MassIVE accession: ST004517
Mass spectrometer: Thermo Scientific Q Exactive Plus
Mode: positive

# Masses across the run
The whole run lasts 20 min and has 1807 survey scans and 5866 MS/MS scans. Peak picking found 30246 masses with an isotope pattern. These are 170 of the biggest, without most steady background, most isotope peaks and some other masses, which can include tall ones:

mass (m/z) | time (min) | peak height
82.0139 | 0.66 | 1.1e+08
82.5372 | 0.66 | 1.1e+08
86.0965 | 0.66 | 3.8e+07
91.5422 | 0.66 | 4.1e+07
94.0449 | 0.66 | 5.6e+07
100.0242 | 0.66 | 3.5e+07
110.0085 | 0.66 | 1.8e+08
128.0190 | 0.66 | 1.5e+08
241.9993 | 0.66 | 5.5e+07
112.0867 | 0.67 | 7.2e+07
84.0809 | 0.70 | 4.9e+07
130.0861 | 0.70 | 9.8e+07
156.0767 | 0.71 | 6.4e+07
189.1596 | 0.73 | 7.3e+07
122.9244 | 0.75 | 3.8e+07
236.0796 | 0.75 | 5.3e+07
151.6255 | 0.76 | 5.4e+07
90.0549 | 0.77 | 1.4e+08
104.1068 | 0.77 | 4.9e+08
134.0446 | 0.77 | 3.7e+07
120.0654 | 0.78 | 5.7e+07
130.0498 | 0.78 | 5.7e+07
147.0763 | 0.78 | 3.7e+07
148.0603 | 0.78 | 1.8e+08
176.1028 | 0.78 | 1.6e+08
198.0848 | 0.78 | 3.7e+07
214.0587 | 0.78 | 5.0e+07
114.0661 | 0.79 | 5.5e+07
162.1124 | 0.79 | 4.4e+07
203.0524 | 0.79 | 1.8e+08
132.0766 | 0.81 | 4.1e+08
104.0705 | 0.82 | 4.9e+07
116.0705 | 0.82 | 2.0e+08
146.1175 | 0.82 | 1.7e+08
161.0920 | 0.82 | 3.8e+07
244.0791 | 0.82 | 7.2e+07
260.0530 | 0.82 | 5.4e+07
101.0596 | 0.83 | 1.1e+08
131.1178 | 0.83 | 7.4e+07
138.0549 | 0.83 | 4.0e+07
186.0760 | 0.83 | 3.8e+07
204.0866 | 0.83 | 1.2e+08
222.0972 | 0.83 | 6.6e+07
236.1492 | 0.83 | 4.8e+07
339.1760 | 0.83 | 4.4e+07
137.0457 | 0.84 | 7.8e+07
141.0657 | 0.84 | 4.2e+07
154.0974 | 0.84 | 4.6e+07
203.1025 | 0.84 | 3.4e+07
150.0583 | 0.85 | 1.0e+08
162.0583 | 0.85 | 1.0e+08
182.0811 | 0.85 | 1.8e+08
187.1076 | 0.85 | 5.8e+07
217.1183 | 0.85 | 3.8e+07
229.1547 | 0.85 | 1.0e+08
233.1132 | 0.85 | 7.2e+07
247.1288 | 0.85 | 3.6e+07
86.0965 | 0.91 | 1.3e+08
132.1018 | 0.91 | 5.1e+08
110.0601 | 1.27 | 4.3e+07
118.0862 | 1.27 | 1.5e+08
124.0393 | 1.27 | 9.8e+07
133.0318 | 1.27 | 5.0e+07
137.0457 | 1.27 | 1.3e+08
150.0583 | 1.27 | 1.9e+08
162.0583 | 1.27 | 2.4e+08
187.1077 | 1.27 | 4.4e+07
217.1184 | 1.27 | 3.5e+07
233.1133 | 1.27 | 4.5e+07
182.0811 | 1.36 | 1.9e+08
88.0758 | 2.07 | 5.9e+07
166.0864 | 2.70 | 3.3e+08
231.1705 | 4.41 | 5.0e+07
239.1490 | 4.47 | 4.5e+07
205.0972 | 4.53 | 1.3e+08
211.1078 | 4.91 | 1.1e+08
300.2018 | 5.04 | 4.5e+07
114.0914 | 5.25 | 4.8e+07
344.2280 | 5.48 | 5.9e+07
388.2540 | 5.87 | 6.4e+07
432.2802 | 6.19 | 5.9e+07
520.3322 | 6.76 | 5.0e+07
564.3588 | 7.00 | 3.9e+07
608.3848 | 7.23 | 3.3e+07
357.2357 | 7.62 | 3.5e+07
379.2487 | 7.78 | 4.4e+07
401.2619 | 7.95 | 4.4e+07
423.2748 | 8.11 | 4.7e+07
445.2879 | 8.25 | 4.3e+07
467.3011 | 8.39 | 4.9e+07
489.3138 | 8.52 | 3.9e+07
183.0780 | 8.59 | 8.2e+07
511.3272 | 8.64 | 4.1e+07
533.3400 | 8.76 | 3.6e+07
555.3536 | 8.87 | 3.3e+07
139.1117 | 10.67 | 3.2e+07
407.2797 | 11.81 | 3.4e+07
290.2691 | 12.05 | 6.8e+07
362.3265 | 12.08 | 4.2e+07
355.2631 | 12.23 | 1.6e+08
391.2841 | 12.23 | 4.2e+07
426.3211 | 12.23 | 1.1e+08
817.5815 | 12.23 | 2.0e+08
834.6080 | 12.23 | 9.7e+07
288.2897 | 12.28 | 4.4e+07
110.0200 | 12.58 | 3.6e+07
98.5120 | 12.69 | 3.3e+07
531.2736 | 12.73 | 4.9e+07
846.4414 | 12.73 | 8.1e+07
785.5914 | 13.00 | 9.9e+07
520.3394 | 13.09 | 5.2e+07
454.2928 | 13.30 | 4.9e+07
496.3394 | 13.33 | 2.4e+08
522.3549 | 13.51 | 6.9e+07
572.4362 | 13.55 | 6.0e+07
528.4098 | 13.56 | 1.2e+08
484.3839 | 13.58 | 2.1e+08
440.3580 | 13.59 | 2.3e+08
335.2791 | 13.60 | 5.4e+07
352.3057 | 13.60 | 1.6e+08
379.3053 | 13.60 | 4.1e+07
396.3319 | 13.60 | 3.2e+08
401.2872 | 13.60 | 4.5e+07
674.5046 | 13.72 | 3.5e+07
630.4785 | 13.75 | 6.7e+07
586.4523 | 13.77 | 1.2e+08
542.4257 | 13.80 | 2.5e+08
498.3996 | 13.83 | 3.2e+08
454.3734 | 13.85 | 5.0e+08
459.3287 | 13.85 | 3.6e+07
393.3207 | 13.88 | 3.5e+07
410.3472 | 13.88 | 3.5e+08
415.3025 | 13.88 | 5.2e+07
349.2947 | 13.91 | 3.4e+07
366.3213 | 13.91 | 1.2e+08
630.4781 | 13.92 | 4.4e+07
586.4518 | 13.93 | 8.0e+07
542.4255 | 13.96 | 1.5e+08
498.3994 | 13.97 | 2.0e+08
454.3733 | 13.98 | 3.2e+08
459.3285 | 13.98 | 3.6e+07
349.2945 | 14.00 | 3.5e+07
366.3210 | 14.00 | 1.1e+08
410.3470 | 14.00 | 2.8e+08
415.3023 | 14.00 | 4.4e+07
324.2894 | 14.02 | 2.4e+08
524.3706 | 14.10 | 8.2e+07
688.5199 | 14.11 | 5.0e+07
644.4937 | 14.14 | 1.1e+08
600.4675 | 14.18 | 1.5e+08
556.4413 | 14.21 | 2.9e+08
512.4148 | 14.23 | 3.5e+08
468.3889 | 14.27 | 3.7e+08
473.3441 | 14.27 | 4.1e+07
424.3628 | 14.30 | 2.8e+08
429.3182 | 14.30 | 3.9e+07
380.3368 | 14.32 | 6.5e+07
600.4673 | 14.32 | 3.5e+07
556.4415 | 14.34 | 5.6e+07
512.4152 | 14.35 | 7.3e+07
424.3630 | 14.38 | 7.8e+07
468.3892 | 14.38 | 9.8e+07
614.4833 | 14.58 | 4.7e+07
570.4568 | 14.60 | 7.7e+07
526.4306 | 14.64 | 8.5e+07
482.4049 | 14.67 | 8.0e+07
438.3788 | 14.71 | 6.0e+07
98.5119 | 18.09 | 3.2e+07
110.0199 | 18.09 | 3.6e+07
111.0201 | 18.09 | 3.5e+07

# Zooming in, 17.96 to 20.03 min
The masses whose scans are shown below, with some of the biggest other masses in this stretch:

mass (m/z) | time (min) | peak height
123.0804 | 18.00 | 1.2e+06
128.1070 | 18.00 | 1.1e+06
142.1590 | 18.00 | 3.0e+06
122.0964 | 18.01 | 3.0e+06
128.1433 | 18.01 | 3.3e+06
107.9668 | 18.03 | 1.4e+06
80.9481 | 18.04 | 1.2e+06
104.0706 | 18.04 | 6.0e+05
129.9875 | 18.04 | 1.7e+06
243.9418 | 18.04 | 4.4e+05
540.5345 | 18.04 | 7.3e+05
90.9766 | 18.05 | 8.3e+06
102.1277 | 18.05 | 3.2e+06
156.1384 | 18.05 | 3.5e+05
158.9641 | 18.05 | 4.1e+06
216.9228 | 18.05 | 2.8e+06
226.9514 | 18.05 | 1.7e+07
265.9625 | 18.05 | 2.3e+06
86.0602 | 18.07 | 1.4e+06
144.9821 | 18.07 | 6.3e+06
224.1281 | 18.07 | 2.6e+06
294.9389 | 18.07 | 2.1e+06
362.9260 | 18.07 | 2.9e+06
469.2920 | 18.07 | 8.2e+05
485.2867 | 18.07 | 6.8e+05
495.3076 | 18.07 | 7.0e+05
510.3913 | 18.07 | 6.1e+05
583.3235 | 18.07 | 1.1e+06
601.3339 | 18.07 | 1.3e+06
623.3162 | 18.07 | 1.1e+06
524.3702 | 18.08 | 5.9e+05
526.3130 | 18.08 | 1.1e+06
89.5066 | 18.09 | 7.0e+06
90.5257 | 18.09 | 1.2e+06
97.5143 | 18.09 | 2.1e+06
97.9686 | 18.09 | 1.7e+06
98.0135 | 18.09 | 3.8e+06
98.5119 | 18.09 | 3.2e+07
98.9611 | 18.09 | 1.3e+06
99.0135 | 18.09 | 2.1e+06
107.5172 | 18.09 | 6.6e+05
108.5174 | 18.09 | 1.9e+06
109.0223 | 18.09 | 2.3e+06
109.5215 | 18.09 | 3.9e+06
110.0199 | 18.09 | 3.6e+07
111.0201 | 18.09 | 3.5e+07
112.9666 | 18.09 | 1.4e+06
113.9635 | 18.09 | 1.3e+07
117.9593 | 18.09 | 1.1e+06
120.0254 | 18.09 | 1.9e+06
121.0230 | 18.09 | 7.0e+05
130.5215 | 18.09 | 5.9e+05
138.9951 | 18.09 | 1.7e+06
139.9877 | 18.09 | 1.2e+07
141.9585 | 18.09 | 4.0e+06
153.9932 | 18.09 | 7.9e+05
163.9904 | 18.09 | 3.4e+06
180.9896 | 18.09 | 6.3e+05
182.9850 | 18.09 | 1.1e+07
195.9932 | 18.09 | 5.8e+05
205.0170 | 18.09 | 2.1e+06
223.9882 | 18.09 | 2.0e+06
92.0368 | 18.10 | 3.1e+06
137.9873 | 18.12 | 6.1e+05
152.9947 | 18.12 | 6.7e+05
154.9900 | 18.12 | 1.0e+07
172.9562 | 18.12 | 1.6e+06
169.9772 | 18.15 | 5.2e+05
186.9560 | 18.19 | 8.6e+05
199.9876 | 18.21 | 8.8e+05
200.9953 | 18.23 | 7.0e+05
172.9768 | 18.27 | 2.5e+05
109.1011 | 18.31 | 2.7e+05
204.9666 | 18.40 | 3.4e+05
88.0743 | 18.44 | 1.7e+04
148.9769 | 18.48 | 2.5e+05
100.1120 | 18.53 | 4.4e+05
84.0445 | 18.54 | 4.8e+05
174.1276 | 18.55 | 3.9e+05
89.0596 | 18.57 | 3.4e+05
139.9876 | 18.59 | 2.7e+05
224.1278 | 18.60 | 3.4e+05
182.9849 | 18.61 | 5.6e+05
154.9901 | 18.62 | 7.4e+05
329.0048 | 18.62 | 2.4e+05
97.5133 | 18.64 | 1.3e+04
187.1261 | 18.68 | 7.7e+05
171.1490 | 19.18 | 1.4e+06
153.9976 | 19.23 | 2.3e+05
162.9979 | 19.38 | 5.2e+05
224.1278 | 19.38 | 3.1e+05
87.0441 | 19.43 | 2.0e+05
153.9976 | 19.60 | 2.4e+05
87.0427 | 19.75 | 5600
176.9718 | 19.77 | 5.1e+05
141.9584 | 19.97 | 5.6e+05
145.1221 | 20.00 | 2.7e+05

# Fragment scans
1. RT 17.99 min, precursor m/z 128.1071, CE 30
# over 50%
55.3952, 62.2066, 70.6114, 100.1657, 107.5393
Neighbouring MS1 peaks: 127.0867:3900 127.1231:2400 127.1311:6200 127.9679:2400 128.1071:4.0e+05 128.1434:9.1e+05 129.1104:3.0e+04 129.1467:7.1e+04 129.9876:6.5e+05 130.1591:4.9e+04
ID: The ion is C7H14NO+. This scan alone may not settle the call. Some main peaks are unassigned, so the spectrum may be mixed. The spectrum may be mixed.

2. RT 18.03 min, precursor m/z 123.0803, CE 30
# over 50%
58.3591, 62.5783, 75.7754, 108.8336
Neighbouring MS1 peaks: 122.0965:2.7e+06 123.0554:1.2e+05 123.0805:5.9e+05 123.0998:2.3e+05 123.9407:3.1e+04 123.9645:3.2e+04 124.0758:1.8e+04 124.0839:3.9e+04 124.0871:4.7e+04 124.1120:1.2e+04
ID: Best ion formula, uncertain: C8H11O+. This scan alone may not settle the call. Some main peaks are unassigned, so the spectrum may be mixed.

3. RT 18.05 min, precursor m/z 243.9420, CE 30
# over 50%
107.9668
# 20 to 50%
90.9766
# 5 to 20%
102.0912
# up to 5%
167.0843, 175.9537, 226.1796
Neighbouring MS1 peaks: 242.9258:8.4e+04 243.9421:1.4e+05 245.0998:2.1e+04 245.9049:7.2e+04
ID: Reads as inorganic or metal-containing ion. Confidence 0.80.

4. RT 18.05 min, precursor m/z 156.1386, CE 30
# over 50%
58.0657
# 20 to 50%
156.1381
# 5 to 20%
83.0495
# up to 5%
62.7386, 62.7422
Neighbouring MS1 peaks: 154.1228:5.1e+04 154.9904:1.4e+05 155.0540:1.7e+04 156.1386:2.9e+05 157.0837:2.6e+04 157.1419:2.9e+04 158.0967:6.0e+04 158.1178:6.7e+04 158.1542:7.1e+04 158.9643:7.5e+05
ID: Fragments: 83.0495 C5H7O+, 58.0657 C3H8N+. The ion is C9H18NO+. Confidence 0.99.
Chance of each structure for C9H17NO [M+H]+:
- Triacetonamine, CC1(C)CC(=O)CC(C)(C)N1: 0.18
- not listed: 0.82

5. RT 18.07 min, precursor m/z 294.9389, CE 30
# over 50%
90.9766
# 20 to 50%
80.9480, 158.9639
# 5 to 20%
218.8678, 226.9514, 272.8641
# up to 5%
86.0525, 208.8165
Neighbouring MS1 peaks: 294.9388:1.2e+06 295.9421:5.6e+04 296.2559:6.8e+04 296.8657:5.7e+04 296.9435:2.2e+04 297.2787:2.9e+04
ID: Reads as salt cluster ion. Confidence 0.80.

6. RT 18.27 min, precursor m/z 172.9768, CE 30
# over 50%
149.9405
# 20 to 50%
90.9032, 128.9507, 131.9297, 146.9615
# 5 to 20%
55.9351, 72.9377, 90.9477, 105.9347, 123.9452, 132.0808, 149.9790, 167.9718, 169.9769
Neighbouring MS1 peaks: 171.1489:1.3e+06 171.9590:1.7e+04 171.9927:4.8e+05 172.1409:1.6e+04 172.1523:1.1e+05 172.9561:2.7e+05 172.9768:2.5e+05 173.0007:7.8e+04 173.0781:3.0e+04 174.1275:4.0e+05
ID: Reads as inorganic or metal-containing ion. Confidence 0.80. The spectrum may be mixed.

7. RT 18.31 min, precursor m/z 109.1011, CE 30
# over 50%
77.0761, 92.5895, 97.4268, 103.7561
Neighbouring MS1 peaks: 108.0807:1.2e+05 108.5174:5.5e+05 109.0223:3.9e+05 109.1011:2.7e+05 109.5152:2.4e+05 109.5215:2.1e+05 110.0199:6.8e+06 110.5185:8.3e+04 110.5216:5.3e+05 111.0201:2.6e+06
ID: Best ion formula, uncertain: C8H13+. Possibly formed in the source. Some main peaks are unassigned, so the spectrum may be mixed. The spectrum may be mixed.

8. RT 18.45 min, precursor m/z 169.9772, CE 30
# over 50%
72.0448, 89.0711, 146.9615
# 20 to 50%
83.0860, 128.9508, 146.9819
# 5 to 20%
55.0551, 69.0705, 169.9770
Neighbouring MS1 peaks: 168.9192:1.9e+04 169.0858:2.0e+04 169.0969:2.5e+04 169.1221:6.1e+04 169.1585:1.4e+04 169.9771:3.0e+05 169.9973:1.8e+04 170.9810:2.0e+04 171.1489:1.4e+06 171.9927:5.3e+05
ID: Reads as inorganic or metal-containing ion. This scan alone may not settle the call. Confidence 0.78.

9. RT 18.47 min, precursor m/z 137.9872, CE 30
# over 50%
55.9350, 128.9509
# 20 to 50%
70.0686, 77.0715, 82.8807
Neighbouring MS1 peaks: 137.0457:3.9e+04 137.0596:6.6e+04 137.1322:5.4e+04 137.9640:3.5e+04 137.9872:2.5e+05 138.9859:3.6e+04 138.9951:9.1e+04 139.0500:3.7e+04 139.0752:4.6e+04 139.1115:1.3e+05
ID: Reads as inorganic or metal-containing ion. Confidence 0.65.

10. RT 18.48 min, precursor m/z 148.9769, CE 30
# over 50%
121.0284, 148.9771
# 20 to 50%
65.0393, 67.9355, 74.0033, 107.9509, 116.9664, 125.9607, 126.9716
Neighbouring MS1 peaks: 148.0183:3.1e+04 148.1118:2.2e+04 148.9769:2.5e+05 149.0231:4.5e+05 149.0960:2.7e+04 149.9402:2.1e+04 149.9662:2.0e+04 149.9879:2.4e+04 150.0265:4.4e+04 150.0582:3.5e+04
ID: Reads as inorganic or metal-containing ion. This scan alone may not settle the call. Confidence 0.78. The spectrum may be mixed.

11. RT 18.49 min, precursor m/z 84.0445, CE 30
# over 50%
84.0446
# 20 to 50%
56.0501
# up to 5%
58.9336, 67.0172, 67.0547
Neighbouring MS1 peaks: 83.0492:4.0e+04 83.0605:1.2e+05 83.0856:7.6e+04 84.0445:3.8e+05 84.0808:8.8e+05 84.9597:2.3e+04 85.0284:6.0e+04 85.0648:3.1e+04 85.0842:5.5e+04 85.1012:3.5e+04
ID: Neutral losses: CO to 56.0501. Fragments: 67.0172 C4H3O+, 56.0501 C3H6N+. C4H6NO+; most likely C4H5NO as [M+H]+. No structure assigned. Confidence 0.88. The spectrum may be mixed.

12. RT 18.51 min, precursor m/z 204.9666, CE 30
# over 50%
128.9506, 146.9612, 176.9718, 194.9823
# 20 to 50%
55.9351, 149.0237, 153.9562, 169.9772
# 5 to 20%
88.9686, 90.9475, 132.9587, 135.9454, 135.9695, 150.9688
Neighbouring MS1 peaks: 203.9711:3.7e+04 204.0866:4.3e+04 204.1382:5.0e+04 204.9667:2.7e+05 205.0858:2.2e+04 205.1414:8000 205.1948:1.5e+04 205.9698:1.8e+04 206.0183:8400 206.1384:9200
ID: Reads as inorganic or metal-containing ion. Confidence 0.80.

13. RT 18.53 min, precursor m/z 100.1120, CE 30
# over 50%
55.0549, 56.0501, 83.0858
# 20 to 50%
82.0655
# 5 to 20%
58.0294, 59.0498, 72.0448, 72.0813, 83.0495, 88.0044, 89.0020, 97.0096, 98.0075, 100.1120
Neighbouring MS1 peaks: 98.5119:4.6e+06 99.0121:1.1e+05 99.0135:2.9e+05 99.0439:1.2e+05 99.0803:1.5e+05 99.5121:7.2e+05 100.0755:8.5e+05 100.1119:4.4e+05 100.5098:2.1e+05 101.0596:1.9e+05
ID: Neutral losses: NH3 to 83.0858, C2H7N to 55.0549. Best ion formula, uncertain: C6H14N+. This spectrum alone may not be enough to confirm it. Confidence 0.84. The spectrum may be mixed.
Chance of each structure for C6H13N [M+H]+:
- Cyclohexylamine, NC1CCCCC1: 0.42
- not listed: 0.58

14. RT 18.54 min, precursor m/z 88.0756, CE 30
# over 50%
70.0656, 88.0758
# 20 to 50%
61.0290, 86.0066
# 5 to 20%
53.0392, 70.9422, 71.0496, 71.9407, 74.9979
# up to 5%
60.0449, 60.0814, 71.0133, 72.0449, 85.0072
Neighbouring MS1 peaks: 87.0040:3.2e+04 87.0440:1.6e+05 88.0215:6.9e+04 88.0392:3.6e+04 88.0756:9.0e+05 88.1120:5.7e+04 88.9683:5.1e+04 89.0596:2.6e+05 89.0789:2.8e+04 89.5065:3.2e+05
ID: Neutral losses: NH3 to 71.0496, H2O to 70.0656. Fragments: 72.0449 C3H6NO+, 71.0496 C4H7O+, 70.0656 C4H8N+, 53.0392 C4H5+. C4H10NO+; most likely C4H9NO as [M+H]+. No structure assigned. Confidence 0.90.

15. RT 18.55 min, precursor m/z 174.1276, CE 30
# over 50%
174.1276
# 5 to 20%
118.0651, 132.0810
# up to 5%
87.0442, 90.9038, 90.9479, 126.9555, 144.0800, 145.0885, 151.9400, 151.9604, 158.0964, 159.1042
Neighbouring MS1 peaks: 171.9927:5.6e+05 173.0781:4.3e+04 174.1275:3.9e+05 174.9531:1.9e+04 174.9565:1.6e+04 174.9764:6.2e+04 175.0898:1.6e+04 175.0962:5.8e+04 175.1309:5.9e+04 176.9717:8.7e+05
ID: Neutral losses: C3H6 to 132.0810, C4H8 to 118.0651. Assigned product ions: 158.0964 C11H12N+, 144.0800 C10H10N+, 132.0810 C9H10N+, 118.0651 C8H8N+. Likely 2,2,4-Trimethyl-1,2-dihydroquinoline, CC1=CC(C)(C)Nc2ccccc21 or a close isomer (C12H15N, [M+H]+). Confidence 0.85. Class: Quinolines and derivatives.
Chance of each structure for C12H15N [M+H]+:
- 2,2,4-Trimethyl-1,2-dihydroquinoline, CC1=CC(C)(C)Nc2ccccc21: 0.45
- not listed: 0.55

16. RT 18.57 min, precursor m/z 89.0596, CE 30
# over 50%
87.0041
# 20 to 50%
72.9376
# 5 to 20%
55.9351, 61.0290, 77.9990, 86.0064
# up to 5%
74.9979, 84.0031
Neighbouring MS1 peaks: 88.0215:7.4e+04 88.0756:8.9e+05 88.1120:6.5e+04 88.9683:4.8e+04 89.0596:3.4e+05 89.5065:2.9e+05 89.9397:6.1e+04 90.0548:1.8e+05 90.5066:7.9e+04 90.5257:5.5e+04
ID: C4H9O2+; most likely C4H8O2 as [M+H]+. No structure assigned. Some main peaks are unassigned, so the spectrum may be mixed. The spectrum may be mixed.

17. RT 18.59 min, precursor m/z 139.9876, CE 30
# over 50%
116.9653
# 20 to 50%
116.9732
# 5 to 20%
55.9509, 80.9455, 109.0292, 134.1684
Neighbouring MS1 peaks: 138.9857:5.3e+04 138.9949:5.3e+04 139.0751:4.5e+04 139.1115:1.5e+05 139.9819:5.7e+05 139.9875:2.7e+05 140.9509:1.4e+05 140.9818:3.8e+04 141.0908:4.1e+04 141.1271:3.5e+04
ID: Reads as inorganic or metal-containing ion. Confidence 0.80. The spectrum may be mixed.

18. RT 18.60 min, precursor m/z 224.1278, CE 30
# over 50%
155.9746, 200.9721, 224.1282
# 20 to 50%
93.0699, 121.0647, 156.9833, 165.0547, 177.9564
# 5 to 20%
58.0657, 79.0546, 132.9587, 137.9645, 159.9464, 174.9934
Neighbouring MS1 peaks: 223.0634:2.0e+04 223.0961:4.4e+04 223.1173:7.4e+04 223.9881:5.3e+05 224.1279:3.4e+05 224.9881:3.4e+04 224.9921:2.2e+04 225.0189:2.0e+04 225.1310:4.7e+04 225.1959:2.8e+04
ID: Neutral losses: C3H9N to 165.0547. Assigned product ions: 165.0547 C9H9O3+, 121.0647 C8H9O+, 93.0699 C7H9+, 79.0546 C6H7+, 58.0657 C3H8N+. Best ion formula, uncertain: C12H18NO3+. Some main peaks are unassigned, so the spectrum may be mixed. The spectrum may be mixed.

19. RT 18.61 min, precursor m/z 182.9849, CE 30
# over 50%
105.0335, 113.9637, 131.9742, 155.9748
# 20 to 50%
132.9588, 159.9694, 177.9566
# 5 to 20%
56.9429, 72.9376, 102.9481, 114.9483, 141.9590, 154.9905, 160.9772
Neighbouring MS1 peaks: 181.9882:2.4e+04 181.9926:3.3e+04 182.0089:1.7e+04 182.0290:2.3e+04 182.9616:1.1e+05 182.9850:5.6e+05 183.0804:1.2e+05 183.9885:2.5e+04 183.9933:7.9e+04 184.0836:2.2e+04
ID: Reads as inorganic or metal-containing ion. Confidence 0.80.

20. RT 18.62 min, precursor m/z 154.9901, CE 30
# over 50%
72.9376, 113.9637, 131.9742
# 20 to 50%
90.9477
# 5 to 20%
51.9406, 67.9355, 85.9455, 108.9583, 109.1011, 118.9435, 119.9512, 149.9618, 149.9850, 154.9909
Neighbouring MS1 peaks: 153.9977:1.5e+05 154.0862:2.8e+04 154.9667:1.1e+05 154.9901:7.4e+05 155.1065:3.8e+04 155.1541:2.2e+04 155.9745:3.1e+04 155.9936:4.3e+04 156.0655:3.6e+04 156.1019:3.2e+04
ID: Reads as inorganic or metal-containing ion. Confidence 0.80.

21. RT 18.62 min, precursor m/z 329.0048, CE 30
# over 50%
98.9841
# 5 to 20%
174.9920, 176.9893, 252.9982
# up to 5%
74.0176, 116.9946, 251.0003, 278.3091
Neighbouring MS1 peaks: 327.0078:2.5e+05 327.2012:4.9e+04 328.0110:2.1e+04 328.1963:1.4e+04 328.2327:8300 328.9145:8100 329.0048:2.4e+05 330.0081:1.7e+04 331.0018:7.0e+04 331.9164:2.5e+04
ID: Best ion formula, uncertain: C9H19Cl3O4P+. The selected precursor is its M+2 isotope peak. Confidence 0.78.

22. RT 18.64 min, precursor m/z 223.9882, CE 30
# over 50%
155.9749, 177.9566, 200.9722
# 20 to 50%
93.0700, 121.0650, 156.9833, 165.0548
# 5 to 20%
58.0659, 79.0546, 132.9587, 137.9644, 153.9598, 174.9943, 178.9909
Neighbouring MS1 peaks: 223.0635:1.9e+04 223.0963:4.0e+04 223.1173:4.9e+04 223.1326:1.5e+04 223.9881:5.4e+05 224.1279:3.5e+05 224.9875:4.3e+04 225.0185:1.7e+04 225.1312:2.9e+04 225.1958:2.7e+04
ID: Reads as inorganic or metal-containing ion. Confidence 0.80.

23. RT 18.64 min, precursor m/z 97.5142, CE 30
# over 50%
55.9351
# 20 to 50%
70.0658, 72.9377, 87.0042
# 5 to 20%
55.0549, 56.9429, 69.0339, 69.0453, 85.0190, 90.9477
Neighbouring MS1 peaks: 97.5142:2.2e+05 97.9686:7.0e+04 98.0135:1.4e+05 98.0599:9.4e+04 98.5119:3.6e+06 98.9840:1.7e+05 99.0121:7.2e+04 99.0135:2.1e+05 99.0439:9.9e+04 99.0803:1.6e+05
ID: Formula: undetermined. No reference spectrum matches. The spectrum may be mixed.

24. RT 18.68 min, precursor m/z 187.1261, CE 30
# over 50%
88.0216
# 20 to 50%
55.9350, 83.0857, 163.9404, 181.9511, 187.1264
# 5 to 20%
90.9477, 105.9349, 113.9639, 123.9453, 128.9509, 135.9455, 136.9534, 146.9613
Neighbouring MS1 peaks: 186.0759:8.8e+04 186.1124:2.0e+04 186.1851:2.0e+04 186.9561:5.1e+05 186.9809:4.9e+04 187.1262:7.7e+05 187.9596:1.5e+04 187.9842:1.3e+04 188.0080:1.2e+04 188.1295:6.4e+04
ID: The ion is C9H19N2S+. This scan alone may not settle the call. Some main peaks are unassigned, so the spectrum may be mixed.

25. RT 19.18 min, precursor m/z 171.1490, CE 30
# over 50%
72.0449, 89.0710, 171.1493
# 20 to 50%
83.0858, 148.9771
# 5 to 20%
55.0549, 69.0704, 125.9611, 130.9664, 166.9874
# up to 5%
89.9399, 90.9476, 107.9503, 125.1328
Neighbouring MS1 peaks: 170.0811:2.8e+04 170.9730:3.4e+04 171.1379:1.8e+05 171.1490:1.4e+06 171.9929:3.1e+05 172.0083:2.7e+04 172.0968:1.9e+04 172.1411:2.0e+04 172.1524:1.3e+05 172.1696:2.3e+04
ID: Fragments: 89.0710 C3H9N2O+, 83.0858 C6H11+, 72.0449 C3H6NO+, 69.0704 C5H9+, 55.0549 C4H7+. C9H19N2O+; most likely C9H18N2O as [M+H]+. No structure assigned. Confidence 0.87.
Chance of each structure for C9H18N2O [M+H]+:
- 3-Cyclohexyl-1,1-dimethylurea, CN(C)C(=O)NC1CCCCC1: 0.49
- not listed: 0.51

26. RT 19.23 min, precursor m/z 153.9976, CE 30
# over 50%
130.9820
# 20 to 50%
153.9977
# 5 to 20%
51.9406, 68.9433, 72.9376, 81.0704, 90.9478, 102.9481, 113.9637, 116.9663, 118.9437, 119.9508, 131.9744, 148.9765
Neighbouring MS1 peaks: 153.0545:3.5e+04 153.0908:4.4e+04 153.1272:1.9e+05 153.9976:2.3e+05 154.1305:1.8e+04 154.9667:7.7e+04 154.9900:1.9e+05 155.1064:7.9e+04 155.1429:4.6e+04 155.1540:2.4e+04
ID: Reads as inorganic or metal-containing ion. Confidence 0.80.

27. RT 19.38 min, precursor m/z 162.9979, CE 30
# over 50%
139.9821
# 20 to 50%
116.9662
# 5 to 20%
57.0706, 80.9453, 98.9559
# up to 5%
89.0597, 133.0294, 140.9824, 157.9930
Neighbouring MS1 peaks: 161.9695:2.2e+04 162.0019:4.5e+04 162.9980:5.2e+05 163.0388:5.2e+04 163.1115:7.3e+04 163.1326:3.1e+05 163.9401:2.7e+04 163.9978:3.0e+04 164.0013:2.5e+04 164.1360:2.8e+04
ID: Reads as inorganic or metal-containing ion. Confidence 0.80.

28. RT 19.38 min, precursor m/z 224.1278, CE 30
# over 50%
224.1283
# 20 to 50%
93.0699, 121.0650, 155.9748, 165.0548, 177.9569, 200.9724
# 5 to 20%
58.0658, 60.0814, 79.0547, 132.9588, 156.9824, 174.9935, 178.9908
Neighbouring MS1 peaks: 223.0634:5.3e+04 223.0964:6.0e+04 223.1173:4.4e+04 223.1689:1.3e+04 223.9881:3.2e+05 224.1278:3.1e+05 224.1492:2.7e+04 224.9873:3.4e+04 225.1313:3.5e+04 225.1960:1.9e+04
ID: Neutral losses: C3H9N to 165.0548. Fragments: 165.0548 C9H9O3+, 121.0650 C8H9O+, 93.0699 C7H9+, 79.0547 C6H7+. Best ion formula, uncertain: C12H18NO3+. The spectrum may be mixed.

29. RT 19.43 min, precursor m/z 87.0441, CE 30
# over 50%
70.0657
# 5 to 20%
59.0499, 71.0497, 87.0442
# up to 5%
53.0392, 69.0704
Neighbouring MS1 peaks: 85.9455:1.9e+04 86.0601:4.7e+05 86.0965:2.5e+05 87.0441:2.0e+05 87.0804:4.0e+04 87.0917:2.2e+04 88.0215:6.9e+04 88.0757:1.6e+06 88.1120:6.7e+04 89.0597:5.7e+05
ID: Neutral losses: CO to 59.0499. By mass alone: 71.0497 C4H7O+. Formula: undetermined. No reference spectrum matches.

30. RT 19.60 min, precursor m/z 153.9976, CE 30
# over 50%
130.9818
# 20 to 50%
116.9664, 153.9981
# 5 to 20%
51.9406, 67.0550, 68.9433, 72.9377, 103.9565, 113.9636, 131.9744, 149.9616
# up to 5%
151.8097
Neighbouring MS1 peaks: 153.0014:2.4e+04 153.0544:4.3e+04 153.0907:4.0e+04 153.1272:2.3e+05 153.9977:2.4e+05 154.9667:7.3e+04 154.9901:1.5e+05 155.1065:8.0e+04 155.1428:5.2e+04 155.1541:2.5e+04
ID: Reads as inorganic or metal-containing ion. Confidence 0.80.

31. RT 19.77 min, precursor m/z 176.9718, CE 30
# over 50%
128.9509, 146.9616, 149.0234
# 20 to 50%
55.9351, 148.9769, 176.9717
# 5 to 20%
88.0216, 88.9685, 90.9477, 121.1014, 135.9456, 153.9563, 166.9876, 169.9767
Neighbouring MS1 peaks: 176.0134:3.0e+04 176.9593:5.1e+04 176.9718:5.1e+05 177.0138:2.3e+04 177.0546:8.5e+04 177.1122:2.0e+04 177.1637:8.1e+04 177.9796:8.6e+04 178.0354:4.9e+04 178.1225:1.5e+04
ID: Reads as inorganic or metal-containing ion. Confidence 0.80.

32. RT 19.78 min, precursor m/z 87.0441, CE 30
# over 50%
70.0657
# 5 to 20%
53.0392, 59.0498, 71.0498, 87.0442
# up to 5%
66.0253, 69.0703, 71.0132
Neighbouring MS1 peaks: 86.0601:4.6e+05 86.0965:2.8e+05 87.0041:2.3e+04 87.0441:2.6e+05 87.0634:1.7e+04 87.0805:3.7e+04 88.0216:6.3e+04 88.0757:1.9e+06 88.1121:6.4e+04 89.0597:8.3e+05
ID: Neutral losses: CO to 59.0498. By mass alone: 53.0392 C4H5+. Formula: undetermined. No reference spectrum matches.

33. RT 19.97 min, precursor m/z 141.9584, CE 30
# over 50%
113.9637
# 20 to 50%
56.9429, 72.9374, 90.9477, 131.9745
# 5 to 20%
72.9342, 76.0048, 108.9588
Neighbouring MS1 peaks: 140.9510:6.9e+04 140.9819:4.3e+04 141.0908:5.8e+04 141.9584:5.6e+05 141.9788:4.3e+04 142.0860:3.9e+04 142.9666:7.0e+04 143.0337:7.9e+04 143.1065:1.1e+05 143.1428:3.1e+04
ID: Reads as inorganic or metal-containing ion. Confidence 0.80.

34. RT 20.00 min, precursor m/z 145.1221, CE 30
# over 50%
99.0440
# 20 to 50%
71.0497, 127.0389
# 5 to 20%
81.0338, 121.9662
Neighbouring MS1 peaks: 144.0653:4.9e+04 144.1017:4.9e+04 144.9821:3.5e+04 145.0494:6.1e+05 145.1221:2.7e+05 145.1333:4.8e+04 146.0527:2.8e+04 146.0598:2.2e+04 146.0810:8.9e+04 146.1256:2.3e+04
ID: C8H17O2+; most likely C8H16O2 as [M+H]+. No structure assigned. Some main peaks are unassigned, so the spectrum may be mixed. The spectrum may be mixed.

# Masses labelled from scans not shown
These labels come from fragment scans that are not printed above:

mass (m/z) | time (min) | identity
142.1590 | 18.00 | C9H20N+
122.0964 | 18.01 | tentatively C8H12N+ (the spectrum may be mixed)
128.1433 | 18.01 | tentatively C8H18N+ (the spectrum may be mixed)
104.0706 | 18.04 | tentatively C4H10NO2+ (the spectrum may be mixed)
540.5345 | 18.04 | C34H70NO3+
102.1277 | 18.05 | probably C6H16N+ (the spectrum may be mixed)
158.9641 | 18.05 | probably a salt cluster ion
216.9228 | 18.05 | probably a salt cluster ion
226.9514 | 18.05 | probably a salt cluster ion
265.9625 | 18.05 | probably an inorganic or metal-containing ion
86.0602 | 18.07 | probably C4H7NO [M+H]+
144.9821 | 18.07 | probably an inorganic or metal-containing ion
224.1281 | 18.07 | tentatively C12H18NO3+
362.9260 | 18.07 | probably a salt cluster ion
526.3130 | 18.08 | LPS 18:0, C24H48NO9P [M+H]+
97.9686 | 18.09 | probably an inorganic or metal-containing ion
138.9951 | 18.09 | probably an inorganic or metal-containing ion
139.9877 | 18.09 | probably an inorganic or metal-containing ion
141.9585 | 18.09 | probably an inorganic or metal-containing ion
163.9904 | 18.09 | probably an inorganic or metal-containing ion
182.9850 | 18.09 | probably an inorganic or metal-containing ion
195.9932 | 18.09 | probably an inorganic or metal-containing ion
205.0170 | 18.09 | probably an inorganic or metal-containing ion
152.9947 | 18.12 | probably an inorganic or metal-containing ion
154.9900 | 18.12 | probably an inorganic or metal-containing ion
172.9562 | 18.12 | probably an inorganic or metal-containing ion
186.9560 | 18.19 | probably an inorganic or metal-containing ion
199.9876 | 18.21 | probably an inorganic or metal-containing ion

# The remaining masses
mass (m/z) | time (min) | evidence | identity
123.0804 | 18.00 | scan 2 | tentatively C8H11O+ (the spectrum may be mixed)
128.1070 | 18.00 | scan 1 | probably C7H14NO+ (the spectrum may be mixed)
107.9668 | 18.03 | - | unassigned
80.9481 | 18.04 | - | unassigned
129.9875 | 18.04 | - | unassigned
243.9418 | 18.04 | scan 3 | probably an inorganic or metal-containing ion
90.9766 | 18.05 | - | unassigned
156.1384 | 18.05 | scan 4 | C9H18NO+
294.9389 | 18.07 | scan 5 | probably a salt cluster ion
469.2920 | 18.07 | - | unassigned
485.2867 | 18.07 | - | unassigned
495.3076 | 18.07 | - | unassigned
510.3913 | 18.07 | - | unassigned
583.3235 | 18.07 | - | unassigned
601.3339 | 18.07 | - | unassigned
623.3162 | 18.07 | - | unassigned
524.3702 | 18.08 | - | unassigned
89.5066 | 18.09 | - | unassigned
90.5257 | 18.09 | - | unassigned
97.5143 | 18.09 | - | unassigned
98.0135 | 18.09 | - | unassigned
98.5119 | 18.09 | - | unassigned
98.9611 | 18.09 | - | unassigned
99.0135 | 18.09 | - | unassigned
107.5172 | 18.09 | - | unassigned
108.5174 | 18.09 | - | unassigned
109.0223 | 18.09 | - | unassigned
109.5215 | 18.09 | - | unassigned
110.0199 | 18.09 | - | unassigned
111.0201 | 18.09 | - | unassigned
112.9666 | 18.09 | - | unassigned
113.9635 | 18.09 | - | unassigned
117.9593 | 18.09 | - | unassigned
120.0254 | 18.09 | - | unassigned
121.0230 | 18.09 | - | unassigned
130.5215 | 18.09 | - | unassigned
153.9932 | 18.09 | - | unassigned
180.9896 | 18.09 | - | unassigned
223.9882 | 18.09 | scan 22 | probably an inorganic or metal-containing ion
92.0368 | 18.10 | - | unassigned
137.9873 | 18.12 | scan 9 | probably an inorganic or metal-containing ion
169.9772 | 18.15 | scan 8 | probably an inorganic or metal-containing ion
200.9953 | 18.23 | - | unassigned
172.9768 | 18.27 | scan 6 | probably an inorganic or metal-containing ion
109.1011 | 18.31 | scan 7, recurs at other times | tentatively C8H13+ (the spectrum may be mixed) (perhaps background, or a peak's tail)
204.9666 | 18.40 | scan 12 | probably an inorganic or metal-containing ion
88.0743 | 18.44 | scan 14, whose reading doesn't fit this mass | unassigned
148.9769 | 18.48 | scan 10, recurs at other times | probably an inorganic or metal-containing ion (perhaps background, or a peak's tail)
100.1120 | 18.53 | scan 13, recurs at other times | tentatively C6H14N+ (the spectrum may be mixed) (perhaps background, or a peak's tail)
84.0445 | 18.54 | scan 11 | probably C4H5NO [M+H]+ (the spectrum may be mixed)
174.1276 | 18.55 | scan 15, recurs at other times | likely 2,2,4-Trimethyl-1,2-dihydroquinoline or an isomer, C12H15N [M+H]+, usually a lab contaminant (perhaps background, or a peak's tail)
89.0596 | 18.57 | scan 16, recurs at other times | probably C4H8O2 [M+H]+ (the spectrum may be mixed) (perhaps background, or a peak's tail)
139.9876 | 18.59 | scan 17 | probably an inorganic or metal-containing ion
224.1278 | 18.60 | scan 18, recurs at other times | tentatively C12H18NO3+ (the spectrum may be mixed) (perhaps background, or a peak's tail)
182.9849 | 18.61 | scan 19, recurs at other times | probably an inorganic or metal-containing ion (perhaps background, or a peak's tail)
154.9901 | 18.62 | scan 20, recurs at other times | probably an inorganic or metal-containing ion (perhaps background, or a peak's tail)
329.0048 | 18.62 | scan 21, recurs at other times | perhaps an isotope peak of C9H19Cl3O4P+ (perhaps background, or a peak's tail)
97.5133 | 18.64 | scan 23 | unassigned
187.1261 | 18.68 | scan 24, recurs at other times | probably C9H19N2S+ (the spectrum may be mixed) (perhaps background, or a peak's tail)
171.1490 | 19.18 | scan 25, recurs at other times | probably C9H18N2O [M+H]+ (perhaps background, or a peak's tail)
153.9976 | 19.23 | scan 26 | probably an inorganic or metal-containing ion
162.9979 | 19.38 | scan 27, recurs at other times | probably an inorganic or metal-containing ion (perhaps background, or a peak's tail)
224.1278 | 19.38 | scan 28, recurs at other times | tentatively C12H18NO3+ (the spectrum may be mixed) (perhaps background, or a peak's tail)
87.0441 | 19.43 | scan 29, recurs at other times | unassigned (perhaps background, or a peak's tail)
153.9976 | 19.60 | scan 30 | probably an inorganic or metal-containing ion
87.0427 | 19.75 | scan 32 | unassigned
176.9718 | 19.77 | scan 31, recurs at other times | probably an inorganic or metal-containing ion (perhaps background, or a peak's tail)
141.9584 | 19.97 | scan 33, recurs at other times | probably an inorganic or metal-containing ion (perhaps background, or a peak's tail)
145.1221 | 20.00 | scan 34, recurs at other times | probably C8H16O2 [M+H]+ (the spectrum may be mixed) (perhaps background, or a peak's tail)